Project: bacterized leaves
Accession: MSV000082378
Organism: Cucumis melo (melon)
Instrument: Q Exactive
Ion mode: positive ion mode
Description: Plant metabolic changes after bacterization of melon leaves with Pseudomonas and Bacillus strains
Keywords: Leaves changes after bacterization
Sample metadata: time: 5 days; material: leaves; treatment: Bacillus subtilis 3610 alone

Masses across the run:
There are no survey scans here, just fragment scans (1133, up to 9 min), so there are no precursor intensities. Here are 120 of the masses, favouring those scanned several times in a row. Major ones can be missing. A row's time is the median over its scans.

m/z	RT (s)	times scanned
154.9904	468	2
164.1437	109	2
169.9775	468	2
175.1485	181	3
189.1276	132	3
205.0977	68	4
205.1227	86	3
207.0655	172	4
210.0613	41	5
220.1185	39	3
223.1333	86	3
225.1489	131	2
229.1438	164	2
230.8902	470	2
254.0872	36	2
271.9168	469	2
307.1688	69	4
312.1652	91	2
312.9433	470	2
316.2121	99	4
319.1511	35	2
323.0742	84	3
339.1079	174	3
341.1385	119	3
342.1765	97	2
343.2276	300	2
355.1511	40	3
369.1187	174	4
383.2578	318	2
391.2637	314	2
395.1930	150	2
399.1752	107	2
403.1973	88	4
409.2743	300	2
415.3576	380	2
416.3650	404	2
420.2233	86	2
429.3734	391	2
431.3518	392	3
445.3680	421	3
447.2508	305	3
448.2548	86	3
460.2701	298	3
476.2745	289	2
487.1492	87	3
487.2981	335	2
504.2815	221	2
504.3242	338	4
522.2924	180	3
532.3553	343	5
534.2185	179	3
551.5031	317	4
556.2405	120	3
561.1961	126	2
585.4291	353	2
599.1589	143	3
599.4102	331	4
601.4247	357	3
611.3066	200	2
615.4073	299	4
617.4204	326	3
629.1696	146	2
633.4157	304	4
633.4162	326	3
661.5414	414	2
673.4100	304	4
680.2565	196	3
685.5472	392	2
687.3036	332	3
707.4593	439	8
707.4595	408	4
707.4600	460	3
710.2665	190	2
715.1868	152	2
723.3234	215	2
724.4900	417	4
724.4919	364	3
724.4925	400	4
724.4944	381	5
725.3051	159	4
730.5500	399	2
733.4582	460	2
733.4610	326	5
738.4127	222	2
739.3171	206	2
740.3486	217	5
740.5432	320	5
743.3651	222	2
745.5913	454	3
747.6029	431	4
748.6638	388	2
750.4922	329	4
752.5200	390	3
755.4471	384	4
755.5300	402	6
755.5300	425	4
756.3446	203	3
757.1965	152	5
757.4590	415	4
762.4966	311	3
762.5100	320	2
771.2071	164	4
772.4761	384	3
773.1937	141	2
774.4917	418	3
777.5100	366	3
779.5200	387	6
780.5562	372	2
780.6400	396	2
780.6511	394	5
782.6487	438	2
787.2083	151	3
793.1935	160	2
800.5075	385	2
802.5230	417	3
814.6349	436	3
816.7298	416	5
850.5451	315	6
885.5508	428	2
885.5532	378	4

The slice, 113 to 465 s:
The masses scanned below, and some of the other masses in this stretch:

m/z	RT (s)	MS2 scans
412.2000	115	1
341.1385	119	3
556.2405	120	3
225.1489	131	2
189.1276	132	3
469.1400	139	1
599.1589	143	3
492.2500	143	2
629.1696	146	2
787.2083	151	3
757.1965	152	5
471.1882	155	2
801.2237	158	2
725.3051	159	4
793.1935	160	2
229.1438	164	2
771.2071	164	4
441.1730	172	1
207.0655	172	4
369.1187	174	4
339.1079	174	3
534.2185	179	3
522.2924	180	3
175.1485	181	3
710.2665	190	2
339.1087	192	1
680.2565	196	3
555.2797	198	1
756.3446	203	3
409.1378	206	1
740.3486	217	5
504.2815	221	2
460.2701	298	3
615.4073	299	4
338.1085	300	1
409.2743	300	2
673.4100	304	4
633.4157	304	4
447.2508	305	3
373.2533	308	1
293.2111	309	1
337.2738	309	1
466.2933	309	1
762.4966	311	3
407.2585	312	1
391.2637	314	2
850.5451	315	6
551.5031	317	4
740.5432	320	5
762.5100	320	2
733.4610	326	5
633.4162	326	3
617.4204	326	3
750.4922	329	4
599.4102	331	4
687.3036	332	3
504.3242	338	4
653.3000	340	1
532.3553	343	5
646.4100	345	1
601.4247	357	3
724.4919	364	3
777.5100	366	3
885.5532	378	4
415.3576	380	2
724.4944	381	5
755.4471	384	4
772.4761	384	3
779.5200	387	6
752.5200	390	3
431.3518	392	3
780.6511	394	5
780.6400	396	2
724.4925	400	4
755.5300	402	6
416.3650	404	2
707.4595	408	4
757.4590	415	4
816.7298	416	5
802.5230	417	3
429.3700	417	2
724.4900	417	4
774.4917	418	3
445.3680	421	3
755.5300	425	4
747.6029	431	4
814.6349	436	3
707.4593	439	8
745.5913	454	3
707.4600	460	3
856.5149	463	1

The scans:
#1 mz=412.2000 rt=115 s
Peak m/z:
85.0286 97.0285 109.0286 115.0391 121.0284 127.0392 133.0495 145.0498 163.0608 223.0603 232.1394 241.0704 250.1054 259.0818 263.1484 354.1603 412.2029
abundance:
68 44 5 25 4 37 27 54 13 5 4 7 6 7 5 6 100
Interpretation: By mass alone: 127.0392 C6H7O3+, 115.0391 C5H7O3+, 85.0286 C4H5O2+. No formula scored well. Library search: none.

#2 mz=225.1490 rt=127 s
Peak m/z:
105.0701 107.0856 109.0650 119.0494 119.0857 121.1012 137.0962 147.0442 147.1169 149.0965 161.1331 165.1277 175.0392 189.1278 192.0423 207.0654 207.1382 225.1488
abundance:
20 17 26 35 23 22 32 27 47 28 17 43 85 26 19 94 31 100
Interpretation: Ion C13H21O3+, likely [M+H]+ of C13H20O3; structure open. Confidence 0.93.
Assigned peaks:
  m/z 105.0701 C8H9+
  m/z 107.0856 C8H11+
  m/z 109.0650 C7H9O+
  m/z 119.0494 C8H7O+
  m/z 119.0857 C9H11+
  m/z 121.1012 C9H13+
  m/z 137.0962 C9H13O+ (C4H8O2 lost)
  m/z 147.1169 C11H15+ (C2H6O3 lost)
  m/z 149.0965 C10H13O+ (C3H8O2 lost)
  m/z 161.1331 C12H17+ (CH2O2 + H2O lost)
  m/z 165.1277 C11H17O+ (C2H4O2 lost)
  m/z 189.1278 C13H17O+ (2 H2O lost)
  m/z 207.1382 C13H19O2+ (H2O lost)
  m/z 225.1488 C13H21O3+ precursor

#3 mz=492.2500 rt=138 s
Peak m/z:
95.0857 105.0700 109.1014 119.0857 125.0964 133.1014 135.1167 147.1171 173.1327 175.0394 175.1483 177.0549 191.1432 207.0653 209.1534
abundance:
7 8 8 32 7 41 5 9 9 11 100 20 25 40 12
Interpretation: Best ion formula, uncertain: C28H34N3O5+. Confidence 0.51.
Assigned peaks:
  m/z 95.0857 C7H11+
  m/z 105.0700 C8H9+
  m/z 109.1014 C8H13+
  m/z 119.0857 C9H11+
  m/z 125.0964 C8H13O+
  m/z 133.1014 C10H13+
  m/z 135.1167 C10H15+
  m/z 147.1171 C11H15+
  m/z 173.1327 C13H17+
  m/z 175.0394 C10H7O3+
  m/z 175.1483 C13H19+
  m/z 177.0549 C10H9O3+
  m/z 191.1432 C13H19O+
  m/z 207.0653 C11H11O4+
  m/z 209.1534 C13H21O2+

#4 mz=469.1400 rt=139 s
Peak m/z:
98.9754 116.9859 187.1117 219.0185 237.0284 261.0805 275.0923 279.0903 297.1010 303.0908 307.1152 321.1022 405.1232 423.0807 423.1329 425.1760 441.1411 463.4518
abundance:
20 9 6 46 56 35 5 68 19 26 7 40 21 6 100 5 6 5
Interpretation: Mass differences fit CH2O2 to 423.1329, CH2O2 + H2O to 405.1232. Candidate ion formulas, none certain: C19H25N4O8S+, score 0.09. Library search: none.

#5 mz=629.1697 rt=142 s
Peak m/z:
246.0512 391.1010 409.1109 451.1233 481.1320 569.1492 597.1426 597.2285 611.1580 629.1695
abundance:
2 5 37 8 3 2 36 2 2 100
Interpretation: Ion C25H34NaO17+, likely [M+Na]+ of C25H34O17; structure open. Confidence 0.73.
Assigned peaks:
  m/z 409.1109 C17H22NaO10+
  m/z 569.1492 C23H30NaO15+ (C2H4O2 lost)
  m/z 597.1426 C24H30NaO16+ (CH4O lost)
  m/z 611.1580 C25H32NaO16+ (H2O lost)
  m/z 629.1695 C25H34NaO17+ precursor

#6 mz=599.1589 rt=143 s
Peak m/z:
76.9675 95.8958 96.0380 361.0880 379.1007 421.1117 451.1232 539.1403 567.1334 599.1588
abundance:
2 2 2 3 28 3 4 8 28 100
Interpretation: Ion C24H32NaO16+, likely [M+Na]+ of C24H32O16; structure open. Confidence 0.88.
Assigned peaks:
  m/z 361.0880 C16H18NaO8+
  m/z 567.1334 C23H28NaO15+ (CH4O lost)
  m/z 599.1588 C24H32NaO16+ precursor

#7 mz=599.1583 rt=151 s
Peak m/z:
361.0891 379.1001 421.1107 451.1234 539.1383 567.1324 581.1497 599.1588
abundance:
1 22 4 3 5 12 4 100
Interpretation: Ion C24H32NaO16+, likely [M+Na]+ of C24H32O16; structure open. Confidence 0.89.
Assigned peaks:
  m/z 361.0891 C16H18NaO8+
  m/z 379.1001 C16H20NaO9+
  m/z 421.1107 C18H22NaO10+
  m/z 539.1383 C22H28NaO14+ (C2H4O2 lost)
  m/z 567.1324 C23H28NaO15+ (CH4O lost)
  m/z 581.1497 C24H30NaO15+ (H2O lost)
  m/z 599.1588 C24H32NaO16+ precursor

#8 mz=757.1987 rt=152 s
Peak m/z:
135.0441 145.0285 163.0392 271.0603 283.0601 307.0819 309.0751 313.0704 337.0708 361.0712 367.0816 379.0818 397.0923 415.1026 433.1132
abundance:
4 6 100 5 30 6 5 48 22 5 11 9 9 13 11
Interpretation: [M+H]+ of C36H36O18; a weak lead is O=C(C=Cc1ccc(O)c(O)c1)OCC1OC(OC2C(c3c(O)cc4oc(-c5ccc(O)cc5)cc(=O)c4c3O)OC(CO)C(O)C2O)C(O)C(O)C1O or something close to it. Confidence 0.53.
Candidates for C36H36O18 [M+H]+, with the chance of each:
  O=C(C=Cc1ccc(O)c(O)c1)OCC1OC(OC2C(c3c(O)cc4oc(-c5ccc(O)cc5)cc(=O)c4c3O)OC(CO)C(O)C2O)C(O)C(O)C1O 23%
  Isovitexin 7-O-(6'''-caffeoyl)-glucopyranoside, O=C(C=Cc1ccc(O)c(O)c1)OCC1OC(Oc2cc3oc(-c4ccc(O)cc4)cc(=O)c3c(O)c2C2OC(CO)C(O)C(O)C2O)C(O)C(O)C1O 8%
  something else 69%
Assigned peaks:
  m/z 135.0441 C8H7O2+
  m/z 145.0285 C9H5O2+
  m/z 163.0392 C9H7O3+
  m/z 271.0603 C15H11O5+
  m/z 283.0601 C16H11O5+
  m/z 307.0819 C15H15O7+
  m/z 309.0751 C18H13O5+
  m/z 313.0704 C17H13O6+
  m/z 337.0708 C19H13O6+
  m/z 361.0712 C21H13O6+
  m/z 367.0816 C20H15O7+
  m/z 379.0818 C21H15O7+
  m/z 397.0923 C21H17O8+
  m/z 415.1026 C21H19O9+
  m/z 433.1132 C21H21O10+

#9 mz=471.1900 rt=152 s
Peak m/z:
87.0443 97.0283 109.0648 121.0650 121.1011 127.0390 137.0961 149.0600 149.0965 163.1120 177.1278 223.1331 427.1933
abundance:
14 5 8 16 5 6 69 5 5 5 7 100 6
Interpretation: Best ion formula, uncertain: C22H31O11+. A better scan would help confirm this. Confidence 0.64.
Assigned peaks:
  m/z 87.0443 C4H7O2+
  m/z 97.0283 C5H5O2+
  m/z 109.0648 C7H9O+
  m/z 121.0650 C8H9O+
  m/z 121.1011 C9H13+
  m/z 127.0390 C6H7O3+
  m/z 137.0961 C9H13O+
  m/z 149.0600 C9H9O2+
  m/z 149.0965 C10H13O+
  m/z 163.1120 C11H15O+
  m/z 177.1278 C12H17O+
  m/z 223.1331 C13H19O3+

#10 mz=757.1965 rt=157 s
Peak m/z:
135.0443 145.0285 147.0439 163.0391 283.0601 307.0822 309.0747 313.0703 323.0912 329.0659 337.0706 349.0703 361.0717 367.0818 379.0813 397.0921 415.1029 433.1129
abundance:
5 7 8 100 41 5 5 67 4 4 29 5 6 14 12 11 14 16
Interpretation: [M+H]+ of C36H36O18; a weak lead is O=C(C=Cc1ccc(O)c(O)c1)OCC1OC(OC2C(c3c(O)cc4oc(-c5ccc(O)cc5)cc(=O)c4c3O)OC(CO)C(O)C2O)C(O)C(O)C1O or something close to it. Confidence 0.53. Likely class: Flavonoids.
Candidates for C36H36O18 [M+H]+, with the chance of each:
  O=C(C=Cc1ccc(O)c(O)c1)OCC1OC(OC2C(c3c(O)cc4oc(-c5ccc(O)cc5)cc(=O)c4c3O)OC(CO)C(O)C2O)C(O)C(O)C1O 23%
  Isovitexin 7-O-(6'''-caffeoyl)-glucopyranoside, O=C(C=Cc1ccc(O)c(O)c1)OCC1OC(Oc2cc3oc(-c4ccc(O)cc4)cc(=O)c3c(O)c2C2OC(CO)C(O)C(O)C2O)C(O)C(O)C1O 8%
  something else 69%
Assigned peaks:
  m/z 135.0443 C8H7O2+
  m/z 145.0285 C9H5O2+
  m/z 147.0439 C9H7O2+
  m/z 163.0391 C9H7O3+
  m/z 283.0601 C16H11O5+
  m/z 307.0822 C15H15O7+
  m/z 309.0747 C18H13O5+
  m/z 313.0703 C17H13O6+
  m/z 323.0912 C19H15O5+
  m/z 329.0659 C17H13O7+
  m/z 337.0706 C19H13O6+
  m/z 349.0703 C20H13O6+
  m/z 361.0717 C21H13O6+
  m/z 367.0818 C20H15O7+
  m/z 379.0813 C21H15O7+
  m/z 397.0921 C21H17O8+
  m/z 415.1029 C21H19O9+
  m/z 433.1129 C21H21O10+

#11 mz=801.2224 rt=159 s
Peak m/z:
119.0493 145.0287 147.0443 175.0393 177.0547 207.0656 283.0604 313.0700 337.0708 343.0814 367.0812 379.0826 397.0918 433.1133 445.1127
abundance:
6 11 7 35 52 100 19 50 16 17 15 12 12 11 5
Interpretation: [M+H]+ of C38H40O19; a weak lead is 6'''-O-Sinapoylsaponarin, COc1cc(C=CC(=O)OCC2OC(Oc3cc4oc(-c5ccc(O)cc5)cc(=O)c4c(O)c3C3OC(CO)C(O)C(O)C3O)C(O)C(O)C2O)cc(OC)c1O or something close to it. Confidence 0.52. Likely class: Flavonoids.
Candidates for C38H40O19 [M+H]+, with the chance of each:
  6'''-O-Sinapoylsaponarin, COc1cc(C=CC(=O)OCC2OC(Oc3cc4oc(-c5ccc(O)cc5)cc(=O)c4c(O)c3C3OC(CO)C(O)C(O)C3O)C(O)C(O)C2O)cc(OC)c1O 14%
  2''-O-(6-sinapoylglucosyl)isovitexin, COc1cc(C=CC(=O)OCC2OC(OC3C(c4c(O)cc5oc(-c6ccc(O)cc6)cc(=O)c5c4O)OC(CO)C(O)C3O)C(O)C(O)C2O)cc(OC)c1O 9%
  something else 77%
Assigned peaks:
  m/z 119.0493 C8H7O+
  m/z 145.0287 C9H5O2+
  m/z 147.0443 C9H7O2+
  m/z 175.0393 C10H7O3+
  m/z 177.0547 C10H9O3+
  m/z 207.0656 C11H11O4+
  m/z 283.0604 C16H11O5+
  m/z 313.0700 C17H13O6+
  m/z 337.0708 C19H13O6+
  m/z 343.0814 C18H15O7+
  m/z 367.0812 C20H15O7+
  m/z 379.0826 C21H15O7+
  m/z 397.0918 C21H17O8+
  m/z 433.1133 C21H21O10+
  m/z 445.1127 C22H21O10+

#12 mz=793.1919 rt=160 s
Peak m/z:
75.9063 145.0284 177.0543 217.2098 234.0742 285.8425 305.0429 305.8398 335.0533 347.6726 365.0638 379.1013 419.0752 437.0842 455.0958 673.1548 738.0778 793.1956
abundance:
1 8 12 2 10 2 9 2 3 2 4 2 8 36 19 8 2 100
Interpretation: Ion C37H38NaO18+, likely [M+Na]+ of C37H38O18; structure open. Confidence 0.98. Likely class: Flavonoids.
Candidates for C37H38O18 [M+Na]+, with the chance of each:
  2''-O-(6-feruloylglucosyl)isovitexin, COc1cc(C=CC(=O)OCC2OC(OC3C(c4c(O)cc5oc(-c6ccc(O)cc6)cc(=O)c5c4O)OC(CO)C(O)C3O)C(O)C(O)C2O)ccc1O 27%
  6'''-Feruloylsaponarin, COc1cc(C=CC(=O)OCC2OC(Oc3cc4oc(-c5ccc(O)cc5)cc(=O)c4c(O)c3C3OC(CO)C(O)C(O)C3O)C(O)C(O)C2O)ccc1O 12%
  something else 61%
Assigned peaks:
  m/z 145.0284 C9H5O2+
  m/z 177.0543 C10H9O3+
  m/z 305.0429 C16H10NaO5+
  m/z 335.0533 C17H12NaO6+
  m/z 365.0638 C18H14NaO7+
  m/z 437.0842 C21H18NaO9+
  m/z 793.1956 C37H38NaO18+ precursor

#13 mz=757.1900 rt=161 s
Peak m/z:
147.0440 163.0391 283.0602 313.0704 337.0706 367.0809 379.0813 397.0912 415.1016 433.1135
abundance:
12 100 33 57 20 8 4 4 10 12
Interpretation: Candidate ion formulas, none certain: C43H33O13+, score 0.09; C31H37N2O20+, score 0.08. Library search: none.

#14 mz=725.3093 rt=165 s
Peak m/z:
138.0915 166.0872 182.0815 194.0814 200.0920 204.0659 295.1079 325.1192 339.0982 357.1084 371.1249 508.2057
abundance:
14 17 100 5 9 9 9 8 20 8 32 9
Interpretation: Candidate ion formulas, none certain: C29H49N4O17+, score 0.61. The first would be C29H48N4O17 as [M+H]+. Under C29H49N4O17+: assigned ions: 508.2057 C21H34NO13+, 371.1249 C19H19N2O6+, 357.1084 C18H17N2O6+, 325.1192 C18H17N2O4+, 295.1079 C17H15N2O3+, 204.0659 C11H10NO3+, 200.0920 C9H14NO4+, 194.0814 C10H12NO3+, 182.0815 C9H12NO3+, 166.0872 C9H12NO2+, 138.0915 C8H12NO+. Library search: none.

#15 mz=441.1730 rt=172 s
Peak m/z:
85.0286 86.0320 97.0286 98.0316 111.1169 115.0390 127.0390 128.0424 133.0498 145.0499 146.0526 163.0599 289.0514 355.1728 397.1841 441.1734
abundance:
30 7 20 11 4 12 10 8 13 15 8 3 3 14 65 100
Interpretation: Mass differences fit CO2 to 397.1841, C3H2O3 to 355.1728. By mass alone: 115.0390 C5H7O3+, 111.1169 C8H15+, 85.0286 C4H5O2+. No formula scored well. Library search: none.

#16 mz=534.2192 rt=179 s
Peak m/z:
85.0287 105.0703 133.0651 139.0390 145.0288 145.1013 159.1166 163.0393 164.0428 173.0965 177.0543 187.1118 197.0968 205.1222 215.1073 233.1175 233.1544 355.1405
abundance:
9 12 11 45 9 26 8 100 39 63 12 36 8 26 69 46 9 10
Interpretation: Ion C23H36NO13+, likely [M+NH4]+ of C23H32O13; structure open. Confidence 0.78.
Assigned peaks:
  m/z 85.0287 C4H5O2+
  m/z 105.0703 C8H9+
  m/z 133.0651 C9H9O+
  m/z 139.0390 C7H7O3+
  m/z 145.0288 C9H5O2+
  m/z 145.1013 C11H13+
  m/z 159.1166 C12H15+
  m/z 163.0393 C9H7O3+
  m/z 173.0965 C12H13O+
  m/z 177.0543 C10H9O3+
  m/z 187.1118 C13H15O+
  m/z 197.0968 C14H13O+
  m/z 205.1222 C13H17O2+
  m/z 215.1073 C14H15O2+
  m/z 233.1175 C14H17O3+
  m/z 233.1544 C15H21O2+
  m/z 355.1405 C17H23O8+

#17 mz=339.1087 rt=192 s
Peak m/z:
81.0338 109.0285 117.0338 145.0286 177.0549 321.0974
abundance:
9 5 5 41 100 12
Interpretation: [M+H-H2O]+ of C16H20O9; a weak lead is HY-N2723, COc1cc(C=CC(=O)OCC2OC(O)C(O)C(O)C2O)ccc1O or something close to it. Confidence 0.51. Likely class: Cinnamic acids and derivatives.
Candidates for C16H20O9 [M+H-H2O]+, with the chance of each:
  HY-N2723, COc1cc(C=CC(=O)OCC2OC(O)C(O)C(O)C2O)ccc1O 12%
  Feruloyl Hexoside, COc1cc(C=CC(=O)OC2OC(CO)C(O)C(O)C2O)ccc1O 12%
  something else 76%
Assigned peaks:
  m/z 81.0338 C5H5O+
  m/z 109.0285 C6H5O2+
  m/z 117.0338 C8H5O+
  m/z 145.0286 C9H5O2+
  m/z 177.0549 C10H9O3+
  m/z 321.0974 C16H17O7+ (H2O lost)

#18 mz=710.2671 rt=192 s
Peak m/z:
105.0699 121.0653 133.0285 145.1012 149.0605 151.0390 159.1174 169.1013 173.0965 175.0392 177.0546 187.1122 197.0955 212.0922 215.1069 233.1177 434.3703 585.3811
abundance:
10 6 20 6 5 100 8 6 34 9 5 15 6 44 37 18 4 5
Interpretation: Best ion formula, uncertain: C33H44NO16+. Confidence 0.75.
Assigned peaks:
  m/z 105.0699 C8H9+
  m/z 121.0653 C8H9O+
  m/z 133.0285 C8H5O2+
  m/z 145.1012 C11H13+
  m/z 149.0605 C9H9O2+
  m/z 151.0390 C8H7O3+
  m/z 159.1174 C12H15+
  m/z 169.1013 C13H13+
  m/z 173.0965 C12H13O+
  m/z 175.0392 C10H7O3+
  m/z 177.0546 C10H9O3+
  m/z 187.1122 C13H15O+
  m/z 197.0955 C14H13O+
  m/z 212.0922 C10H14NO4+
  m/z 215.1069 C14H15O2+
  m/z 233.1177 C14H17O3+

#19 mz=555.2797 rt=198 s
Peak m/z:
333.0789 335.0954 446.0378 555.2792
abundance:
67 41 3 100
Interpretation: Best ion formula, uncertain: C26H44NaO11+. Confidence 0.71.
Assigned peaks:
  m/z 333.0789 C11H18NaO10+
  m/z 335.0954 C11H20NaO10+
  m/z 555.2792 C26H44NaO11+ precursor

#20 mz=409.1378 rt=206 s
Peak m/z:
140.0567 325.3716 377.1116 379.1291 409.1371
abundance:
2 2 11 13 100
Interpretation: Ion C20H22N2NaO6+, likely [M+Na]+ of C20H22N2O6; structure open. A better scan would help confirm this. Confidence 0.89.
Assigned peaks:
  m/z 377.1116 C19H18N2NaO5+ (CH4O lost)
  m/z 379.1291 C19H20N2NaO5+ (CH2O lost)
  m/z 409.1371 C20H22N2NaO6+ precursor

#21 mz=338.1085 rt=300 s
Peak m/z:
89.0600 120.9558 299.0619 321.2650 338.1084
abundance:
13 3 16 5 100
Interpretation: Reads as siloxane background ion. A better scan would help confirm this. Confidence 0.93.

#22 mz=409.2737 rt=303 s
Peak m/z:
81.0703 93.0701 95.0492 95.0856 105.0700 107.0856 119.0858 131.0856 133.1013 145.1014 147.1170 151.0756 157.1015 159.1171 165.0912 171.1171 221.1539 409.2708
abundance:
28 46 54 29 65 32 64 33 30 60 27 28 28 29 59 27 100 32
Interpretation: Ion C27H37O3+, likely [M+H]+ of C27H36O3; structure open. Confidence 0.82.
Candidates for C27H36O3 [M+H]+, with the chance of each:
  Apo-10'-violaxanthal, CC(C=CC=O)=CC=CC=C(C)C=CC=C(C)C=CC12OC1(C)CC(O)CC2(C)C 23%
  CC(C=CC=O)=CC=CC=C(C)C=CC=C(C)C1C=C2C(C)(C)CC(O)CC2(C)O1 (in silico) 5%
  CC(=O)CCCC(C)(C)C(=O)C=CC(C)=CC=CC(C)=CC=CC=C(C)C=CC=O 3%
  something else 69%
Assigned peaks:
  m/z 81.0703 C6H9+
  m/z 93.0701 C7H9+
  m/z 95.0492 C6H7O+
  m/z 95.0856 C7H11+
  m/z 105.0700 C8H9+
  m/z 107.0856 C8H11+
  m/z 119.0858 C9H11+
  m/z 131.0856 C10H11+
  m/z 133.1013 C10H13+
  m/z 145.1014 C11H13+
  m/z 147.1170 C11H15+
  m/z 151.0756 C9H11O2+
  m/z 157.1015 C12H13+
  m/z 159.1171 C12H15+
  m/z 165.0912 C10H13O2+
  m/z 171.1171 C13H15+
  m/z 221.1539 C14H21O2+
  m/z 409.2708 C27H37O3+ precursor

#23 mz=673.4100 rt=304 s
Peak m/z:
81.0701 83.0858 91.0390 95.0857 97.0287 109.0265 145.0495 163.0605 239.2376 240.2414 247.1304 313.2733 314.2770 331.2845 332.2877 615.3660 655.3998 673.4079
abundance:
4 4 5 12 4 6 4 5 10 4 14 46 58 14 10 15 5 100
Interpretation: Best ion formula, uncertain: C37H57N2O9+. A better scan would help confirm this. Confidence 0.57.
Candidates for C37H56N2O9 [M+H]+, with the chance of each:
  CCC(C)C(NC(=O)CCCCCNC(=O)CCC(=O)OCC(=O)C1(O)CCC2C3CCC4=CC(=O)CCC4(C)C3CCC21C)C(=O)O 23%
  something else 77%
Assigned peaks:
  m/z 81.0701 C6H9+
  m/z 83.0858 C6H11+
  m/z 91.0390 C3H7O3+
  m/z 95.0857 C7H11+
  m/z 97.0287 C5H5O2+
  m/z 145.0495 C6H9O4+
  m/z 163.0605 C6H11O5+
  m/z 239.2376 C16H31O+
  m/z 247.1304 C10H19N2O5+
  m/z 313.2733 C19H37O3+
  m/z 331.2845 C19H39O4+
  m/z 615.3660 C34H51N2O8+ (C3H6O lost)
  m/z 655.3998 C37H55N2O8+ (H2O lost)
  m/z 673.4079 C37H57N2O9+ precursor

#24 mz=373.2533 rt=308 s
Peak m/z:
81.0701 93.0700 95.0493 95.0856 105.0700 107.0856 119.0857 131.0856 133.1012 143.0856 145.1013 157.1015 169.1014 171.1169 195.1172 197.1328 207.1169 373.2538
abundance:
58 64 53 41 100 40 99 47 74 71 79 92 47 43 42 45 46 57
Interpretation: Best ion formula, uncertain: C27H33O+. This ion alone may not settle the call. Confidence 0.79.
Assigned peaks:
  m/z 81.0701 C6H9+
  m/z 93.0700 C7H9+
  m/z 95.0493 C6H7O+
  m/z 95.0856 C7H11+
  m/z 105.0700 C8H9+
  m/z 107.0856 C8H11+
  m/z 119.0857 C9H11+
  m/z 131.0856 C10H11+
  m/z 133.1012 C10H13+
  m/z 143.0856 C11H11+
  m/z 145.1013 C11H13+
  m/z 157.1015 C12H13+
  m/z 169.1014 C13H13+
  m/z 171.1169 C13H15+
  m/z 195.1172 C15H15+
  m/z 197.1328 C15H17+
  m/z 207.1169 C16H15+
  m/z 373.2538 C27H33O+ precursor

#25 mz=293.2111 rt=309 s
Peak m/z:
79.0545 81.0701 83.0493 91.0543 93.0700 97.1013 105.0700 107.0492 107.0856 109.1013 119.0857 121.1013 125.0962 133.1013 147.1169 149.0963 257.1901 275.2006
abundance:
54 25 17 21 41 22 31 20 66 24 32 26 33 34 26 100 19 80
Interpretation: Tentatively the lipid FA 18:4;O (C18H28O3, [M+H]+). Confidence 0.54.
Assigned peaks:
  m/z 79.0545 C6H7+
  m/z 81.0701 C6H9+
  m/z 83.0493 C5H7O+
  m/z 91.0543 C7H7+
  m/z 93.0700 C7H9+
  m/z 97.1013 C7H13+
  m/z 105.0700 C8H9+
  m/z 107.0492 C7H7O+
  m/z 107.0856 C8H11+
  m/z 109.1013 C8H13+
  m/z 119.0857 C9H11+
  m/z 121.1013 C9H13+
  m/z 125.0962 C8H13O+
  m/z 133.1013 C10H13+
  m/z 147.1169 C11H15+
  m/z 149.0963 C10H13O+
  m/z 257.1901 C18H25O+ (2 H2O lost)
  m/z 275.2006 C18H27O2+ (H2O lost)

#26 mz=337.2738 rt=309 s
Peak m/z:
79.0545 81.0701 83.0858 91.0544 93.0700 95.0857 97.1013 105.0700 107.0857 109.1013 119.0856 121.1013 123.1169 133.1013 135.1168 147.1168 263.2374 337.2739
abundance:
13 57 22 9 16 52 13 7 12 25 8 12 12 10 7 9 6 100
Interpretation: Tentatively the lipid MG 18:2 (C21H38O4, [M+H-H2O]+). Confidence 0.58.
Assigned peaks:
  m/z 79.0545 C6H7+
  m/z 81.0701 C6H9+
  m/z 83.0858 C6H11+
  m/z 91.0544 C7H7+
  m/z 93.0700 C7H9+
  m/z 95.0857 C7H11+
  m/z 97.1013 C7H13+
  m/z 105.0700 C8H9+
  m/z 107.0857 C8H11+
  m/z 109.1013 C8H13+
  m/z 119.0856 C9H11+
  m/z 121.1013 C9H13+
  m/z 123.1169 C9H15+
  m/z 133.1013 C10H13+
  m/z 135.1168 C10H15+
  m/z 147.1168 C11H15+
  m/z 263.2374 C18H31O+ (C3H6O2 lost)
  m/z 337.2739 C21H37O3+ precursor

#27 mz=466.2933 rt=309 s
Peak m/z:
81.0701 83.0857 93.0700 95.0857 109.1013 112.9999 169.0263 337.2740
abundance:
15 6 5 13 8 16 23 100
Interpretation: [M+NH4]+ of C22H41O7P; a weak lead is CCCCCC=CCC=CCCCCCCCC(=O)OCC(O)COP(=O)(O)OC or something close to it. Confidence 0.52. Likely class: Glycerophospholipids.
Assigned peaks:
  m/z 81.0701 C6H9+
  m/z 83.0857 C6H11+
  m/z 93.0700 C7H9+
  m/z 95.0857 C7H11+
  m/z 109.1013 C8H13+
  m/z 112.9999 CH6O4P+
  m/z 169.0263 C4H10O5P+
  m/z 337.2740 C21H37O3+

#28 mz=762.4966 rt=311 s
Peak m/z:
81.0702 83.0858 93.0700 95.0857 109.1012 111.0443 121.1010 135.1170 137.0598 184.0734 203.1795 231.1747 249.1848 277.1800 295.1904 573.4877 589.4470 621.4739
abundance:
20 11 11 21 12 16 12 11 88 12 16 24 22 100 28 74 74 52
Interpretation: By mass alone: 135.1170 C10H15+, 121.1010 C9H13+, 111.0443 C6H7O2+, 109.1012 C8H13+, 95.0857 C7H11+, 93.0700 C7H9+, 83.0858 C6H11+, 81.0702 C6H9+. No formula scored well. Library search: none.

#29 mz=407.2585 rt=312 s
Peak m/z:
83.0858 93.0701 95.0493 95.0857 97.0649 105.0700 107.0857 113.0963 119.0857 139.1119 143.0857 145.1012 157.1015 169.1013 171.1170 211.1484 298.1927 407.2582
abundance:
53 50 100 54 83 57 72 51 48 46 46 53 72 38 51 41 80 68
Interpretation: Best ion formula, uncertain: C27H35O3+. Confidence 0.81.
Assigned peaks:
  m/z 83.0858 C6H11+
  m/z 93.0701 C7H9+
  m/z 95.0493 C6H7O+
  m/z 95.0857 C7H11+
  m/z 97.0649 C6H9O+
  m/z 105.0700 C8H9+
  m/z 107.0857 C8H11+
  m/z 113.0963 C7H13O+
  m/z 119.0857 C9H11+
  m/z 139.1119 C9H15O+
  m/z 143.0857 C11H11+
  m/z 145.1012 C11H13+
  m/z 157.1015 C12H13+
  m/z 169.1013 C13H13+
  m/z 171.1170 C13H15+
  m/z 211.1484 C16H19+
  m/z 298.1927 C20H26O2+•
  m/z 407.2582 C27H35O3+ precursor

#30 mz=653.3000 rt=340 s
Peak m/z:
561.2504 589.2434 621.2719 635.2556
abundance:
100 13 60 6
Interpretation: Ion C37H41N4O7+, likely [M+H]+ of C37H40N4O7; structure open. A better scan would help confirm this. Confidence 0.84.
Candidates for C37H40N4O7 [M+H]+, with the chance of each:
  C=Cc1c2[nH]c(c1C)C=C1N=C(C(=C(O)C(=O)OC)C3=NC(=CC4=NC(=C2)C(C)=C4CC)C(C)=C3C(=O)OC)C(CCC(=O)OC)C1C 12%
  C=Cc1c(C)c2cc3nc(c4c5nc(cc6[nH]c(cc1[nH]2)c(C)c6CC)C(C)=C5C(=O)OC4(OC)C(=O)OC)C(CCC(=O)OC)C3C 6%
  something else 82%
Assigned peaks:
  m/z 561.2504 C34H33N4O4+ (C3H8O3 lost)
  m/z 589.2434 C35H33N4O5+
  m/z 621.2719 C36H37N4O6+ (CH4O lost)

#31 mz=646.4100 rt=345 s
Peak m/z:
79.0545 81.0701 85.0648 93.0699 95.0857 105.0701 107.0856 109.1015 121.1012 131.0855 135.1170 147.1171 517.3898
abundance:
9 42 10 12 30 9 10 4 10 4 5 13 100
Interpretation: By mass alone: 147.1171 C11H15+, 135.1170 C10H15+, 121.1012 C9H13+, 107.0856 C8H11+, 105.0701 C8H9+, 95.0857 C7H11+, 93.0699 C7H9+, 81.0701 C6H9+, 79.0545 C6H7+. Candidate ion formulas, none certain: C40H56NO6+, score 0.22. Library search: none.

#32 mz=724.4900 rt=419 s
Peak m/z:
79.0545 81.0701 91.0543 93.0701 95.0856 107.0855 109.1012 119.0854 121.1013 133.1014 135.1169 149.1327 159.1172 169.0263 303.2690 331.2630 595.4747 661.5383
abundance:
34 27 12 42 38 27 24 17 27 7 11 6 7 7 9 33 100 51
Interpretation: Ion formula C38H72NNaO8P+; adduct and structure open. This ion alone may not settle the call. Confidence 0.97.
Assigned peaks:
  m/z 79.0545 C6H7+
  m/z 81.0701 C6H9+
  m/z 91.0543 C7H7+
  m/z 93.0701 C7H9+
  m/z 95.0856 C7H11+
  m/z 107.0855 C8H11+
  m/z 109.1012 C8H13+
  m/z 119.0854 C9H11+
  m/z 121.1013 C9H13+
  m/z 133.1014 C10H13+
  m/z 135.1169 C10H15+
  m/z 149.1327 C11H17+
  m/z 159.1172 C12H15+
  m/z 303.2690 C21H35O+
  m/z 595.4747 C35H66NO4P+•

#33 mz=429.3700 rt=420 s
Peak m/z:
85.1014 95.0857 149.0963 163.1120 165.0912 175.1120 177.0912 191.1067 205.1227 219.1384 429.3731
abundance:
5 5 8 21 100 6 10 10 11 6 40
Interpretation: Ion formula C29H49O2+; adduct and structure open. Confidence 0.99. Likely class: Prenol lipids.
Candidates, with the chance of each:
  Cc1c(C)c2c(c(C)c1O)C=CC(C)(CCCC(C)CCCC(C)CCCC(C)C)O2 as [M+H]+ 12%
  Tocopherylquinone, CC1=C(C)C(=O)C(CCC(C)(O)CCCC(C)CCCC(C)CCCC(C)C)=C(C)C1=O as [M+H-H2O]+ 9%
  Cc1c(C)c2c(c(C)c1O)CCC(C)(CCCC(C)CCCC(C)CCCC(C)(C)O)O2 as [M+H-H2O]+ 4%
  13-hydroxy-alpha-tocopherol, Cc1c(C)c2c(c(C)c1O)CCC(C)(CCCC(C)CCCC(C)CCCC(C)CO)O2 as [M+H-H2O]+ 3%
  something else 72%
Assigned peaks:
  m/z 85.1014 C6H13+
  m/z 95.0857 C7H11+
  m/z 149.0963 C10H13O+
  m/z 163.1120 C11H15O+
  m/z 165.0912 C10H13O2+
  m/z 175.1120 C12H15O+
  m/z 177.0912 C11H13O2+
  m/z 191.1067 C12H15O2+
  m/z 205.1227 C13H17O2+
  m/z 219.1384 C14H19O2+
  m/z 429.3731 C29H49O2+ precursor

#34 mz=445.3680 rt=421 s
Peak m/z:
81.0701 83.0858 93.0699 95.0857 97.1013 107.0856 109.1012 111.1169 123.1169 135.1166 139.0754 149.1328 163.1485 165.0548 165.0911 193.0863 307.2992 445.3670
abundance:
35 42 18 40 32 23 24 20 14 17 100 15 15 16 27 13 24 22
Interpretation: Ion formula C29H49O3+; adduct and structure open. Confidence 0.98.
Assigned peaks:
  m/z 81.0701 C6H9+
  m/z 83.0858 C6H11+
  m/z 93.0699 C7H9+
  m/z 95.0857 C7H11+
  m/z 97.1013 C7H13+
  m/z 107.0856 C8H11+
  m/z 109.1012 C8H13+
  m/z 111.1169 C8H15+
  m/z 123.1169 C9H15+
  m/z 135.1166 C10H15+
  m/z 139.0754 C8H11O2+
  m/z 149.1328 C11H17+
  m/z 163.1485 C12H19+
  m/z 165.0548 C9H9O3+
  m/z 165.0911 C10H13O2+
  m/z 193.0863 C11H13O3+
  m/z 307.2992 C21H39O+
  m/z 445.3670 C29H49O3+ precursor

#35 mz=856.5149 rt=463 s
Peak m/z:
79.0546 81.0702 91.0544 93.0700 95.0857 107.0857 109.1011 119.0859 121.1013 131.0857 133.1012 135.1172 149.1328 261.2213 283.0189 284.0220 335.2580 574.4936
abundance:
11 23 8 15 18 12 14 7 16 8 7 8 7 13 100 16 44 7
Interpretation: By mass alone: 149.1328 C11H17+, 135.1172 C10H15+, 133.1012 C10H13+, 131.0857 C10H11+, 121.1013 C9H13+, 119.0859 C9H11+, 109.1011 C8H13+, 107.0857 C8H11+, 95.0857 C7H11+, 93.0700 C7H9+, 91.0544 C7H7+, 81.0702 C6H9+, 79.0546 C6H7+. No formula scored well. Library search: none.

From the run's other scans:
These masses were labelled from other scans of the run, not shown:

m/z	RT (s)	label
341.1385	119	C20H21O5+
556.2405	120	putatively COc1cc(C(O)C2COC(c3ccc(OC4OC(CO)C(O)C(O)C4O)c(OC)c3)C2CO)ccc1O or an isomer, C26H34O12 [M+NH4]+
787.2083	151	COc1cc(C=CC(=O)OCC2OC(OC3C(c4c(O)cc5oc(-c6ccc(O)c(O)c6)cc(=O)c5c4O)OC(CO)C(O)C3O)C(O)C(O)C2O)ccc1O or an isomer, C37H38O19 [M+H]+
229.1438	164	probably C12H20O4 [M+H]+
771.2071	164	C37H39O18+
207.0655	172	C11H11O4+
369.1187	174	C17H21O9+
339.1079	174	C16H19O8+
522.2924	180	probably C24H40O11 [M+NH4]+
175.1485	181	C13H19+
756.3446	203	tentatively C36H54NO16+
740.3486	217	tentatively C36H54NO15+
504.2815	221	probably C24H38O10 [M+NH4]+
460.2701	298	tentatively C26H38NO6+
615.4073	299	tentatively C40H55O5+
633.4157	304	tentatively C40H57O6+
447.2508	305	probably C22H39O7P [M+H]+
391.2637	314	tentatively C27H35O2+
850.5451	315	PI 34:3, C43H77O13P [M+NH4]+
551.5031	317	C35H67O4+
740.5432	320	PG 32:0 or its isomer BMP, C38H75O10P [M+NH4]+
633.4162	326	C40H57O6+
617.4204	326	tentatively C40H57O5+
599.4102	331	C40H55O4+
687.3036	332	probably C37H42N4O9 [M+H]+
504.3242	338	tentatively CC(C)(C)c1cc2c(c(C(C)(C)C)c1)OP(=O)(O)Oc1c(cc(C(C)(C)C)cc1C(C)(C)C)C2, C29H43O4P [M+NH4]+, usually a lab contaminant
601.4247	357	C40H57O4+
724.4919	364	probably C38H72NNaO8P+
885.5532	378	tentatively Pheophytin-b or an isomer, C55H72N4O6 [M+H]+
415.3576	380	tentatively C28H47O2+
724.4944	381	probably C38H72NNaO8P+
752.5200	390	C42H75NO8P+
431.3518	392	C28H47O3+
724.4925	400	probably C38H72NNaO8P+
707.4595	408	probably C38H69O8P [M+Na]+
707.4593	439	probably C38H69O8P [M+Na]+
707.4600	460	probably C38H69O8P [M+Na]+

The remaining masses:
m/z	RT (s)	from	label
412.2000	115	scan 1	unlabelled
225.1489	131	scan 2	probably C13H20O3 [M+H]+
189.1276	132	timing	probably [M+H-2H2O]+ of the molecule that gives 225.1489 (C13H20O3)
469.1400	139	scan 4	unlabelled
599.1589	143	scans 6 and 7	probably C24H32O16 [M+Na]+
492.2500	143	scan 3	tentatively C28H34N3O5+
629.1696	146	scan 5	probably C25H34O17 [M+Na]+
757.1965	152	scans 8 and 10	tentatively O=C(C=Cc1ccc(O)c(O)c1)OCC1OC(OC2C(c3c(O)cc4oc(-c5ccc(O)cc5)cc(=O)c4c3O)OC(CO)C(O)C2O)C(O)C(O)C1O or an isomer, C36H36O18 [M+H]+
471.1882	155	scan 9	tentatively C22H31O11+
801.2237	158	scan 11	tentatively 6'''-O-Sinapoylsaponarin or an isomer, C38H40O19 [M+H]+
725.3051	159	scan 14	unlabelled
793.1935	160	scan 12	probably C37H38O18 [M+Na]+
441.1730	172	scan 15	unlabelled
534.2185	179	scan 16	probably C23H32O13 [M+NH4]+
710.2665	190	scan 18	tentatively C33H44NO16+
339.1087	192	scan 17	tentatively HY-N2723 or an isomer, C16H20O9 [M+H-H2O]+
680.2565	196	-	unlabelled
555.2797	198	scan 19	tentatively C26H44NaO11+
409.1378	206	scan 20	probably C20H22N2O6 [M+Na]+
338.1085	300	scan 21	probably a siloxane background ion
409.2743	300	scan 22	probably C27H36O3 [M+H]+
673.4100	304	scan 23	tentatively C37H57N2O9+
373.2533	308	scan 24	tentatively C27H33O+
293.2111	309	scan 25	tentatively FA 18:4;O, C18H28O3 [M+H]+
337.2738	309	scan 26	tentatively MG 18:2, C21H38O4 [M+H-H2O]+
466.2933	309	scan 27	tentatively CCCCCC=CCC=CCCCCCCCC(=O)OCC(O)COP(=O)(O)OC or an isomer, C22H41O7P [M+NH4]+
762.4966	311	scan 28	unlabelled
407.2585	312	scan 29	tentatively C27H35O3+
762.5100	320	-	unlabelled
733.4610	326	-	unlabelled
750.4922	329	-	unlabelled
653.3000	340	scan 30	probably C37H40N4O7 [M+H]+
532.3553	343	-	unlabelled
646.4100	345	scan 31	unlabelled
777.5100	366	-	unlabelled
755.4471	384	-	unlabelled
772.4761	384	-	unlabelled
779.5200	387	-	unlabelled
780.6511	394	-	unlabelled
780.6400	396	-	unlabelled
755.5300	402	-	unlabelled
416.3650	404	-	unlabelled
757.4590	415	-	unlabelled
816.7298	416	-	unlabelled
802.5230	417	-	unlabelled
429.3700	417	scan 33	C29H49O2+
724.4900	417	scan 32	probably C38H72NNaO8P+
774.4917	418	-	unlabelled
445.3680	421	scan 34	C29H49O3+
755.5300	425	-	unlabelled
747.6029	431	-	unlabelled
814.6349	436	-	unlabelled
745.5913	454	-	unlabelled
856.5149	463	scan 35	unlabelled

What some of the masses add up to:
- At 131 s, 2 masses probably come from one molecule, C13H20O3: 225.1489 [M+H]+ and 189.1276 [M+H-2H2O]+.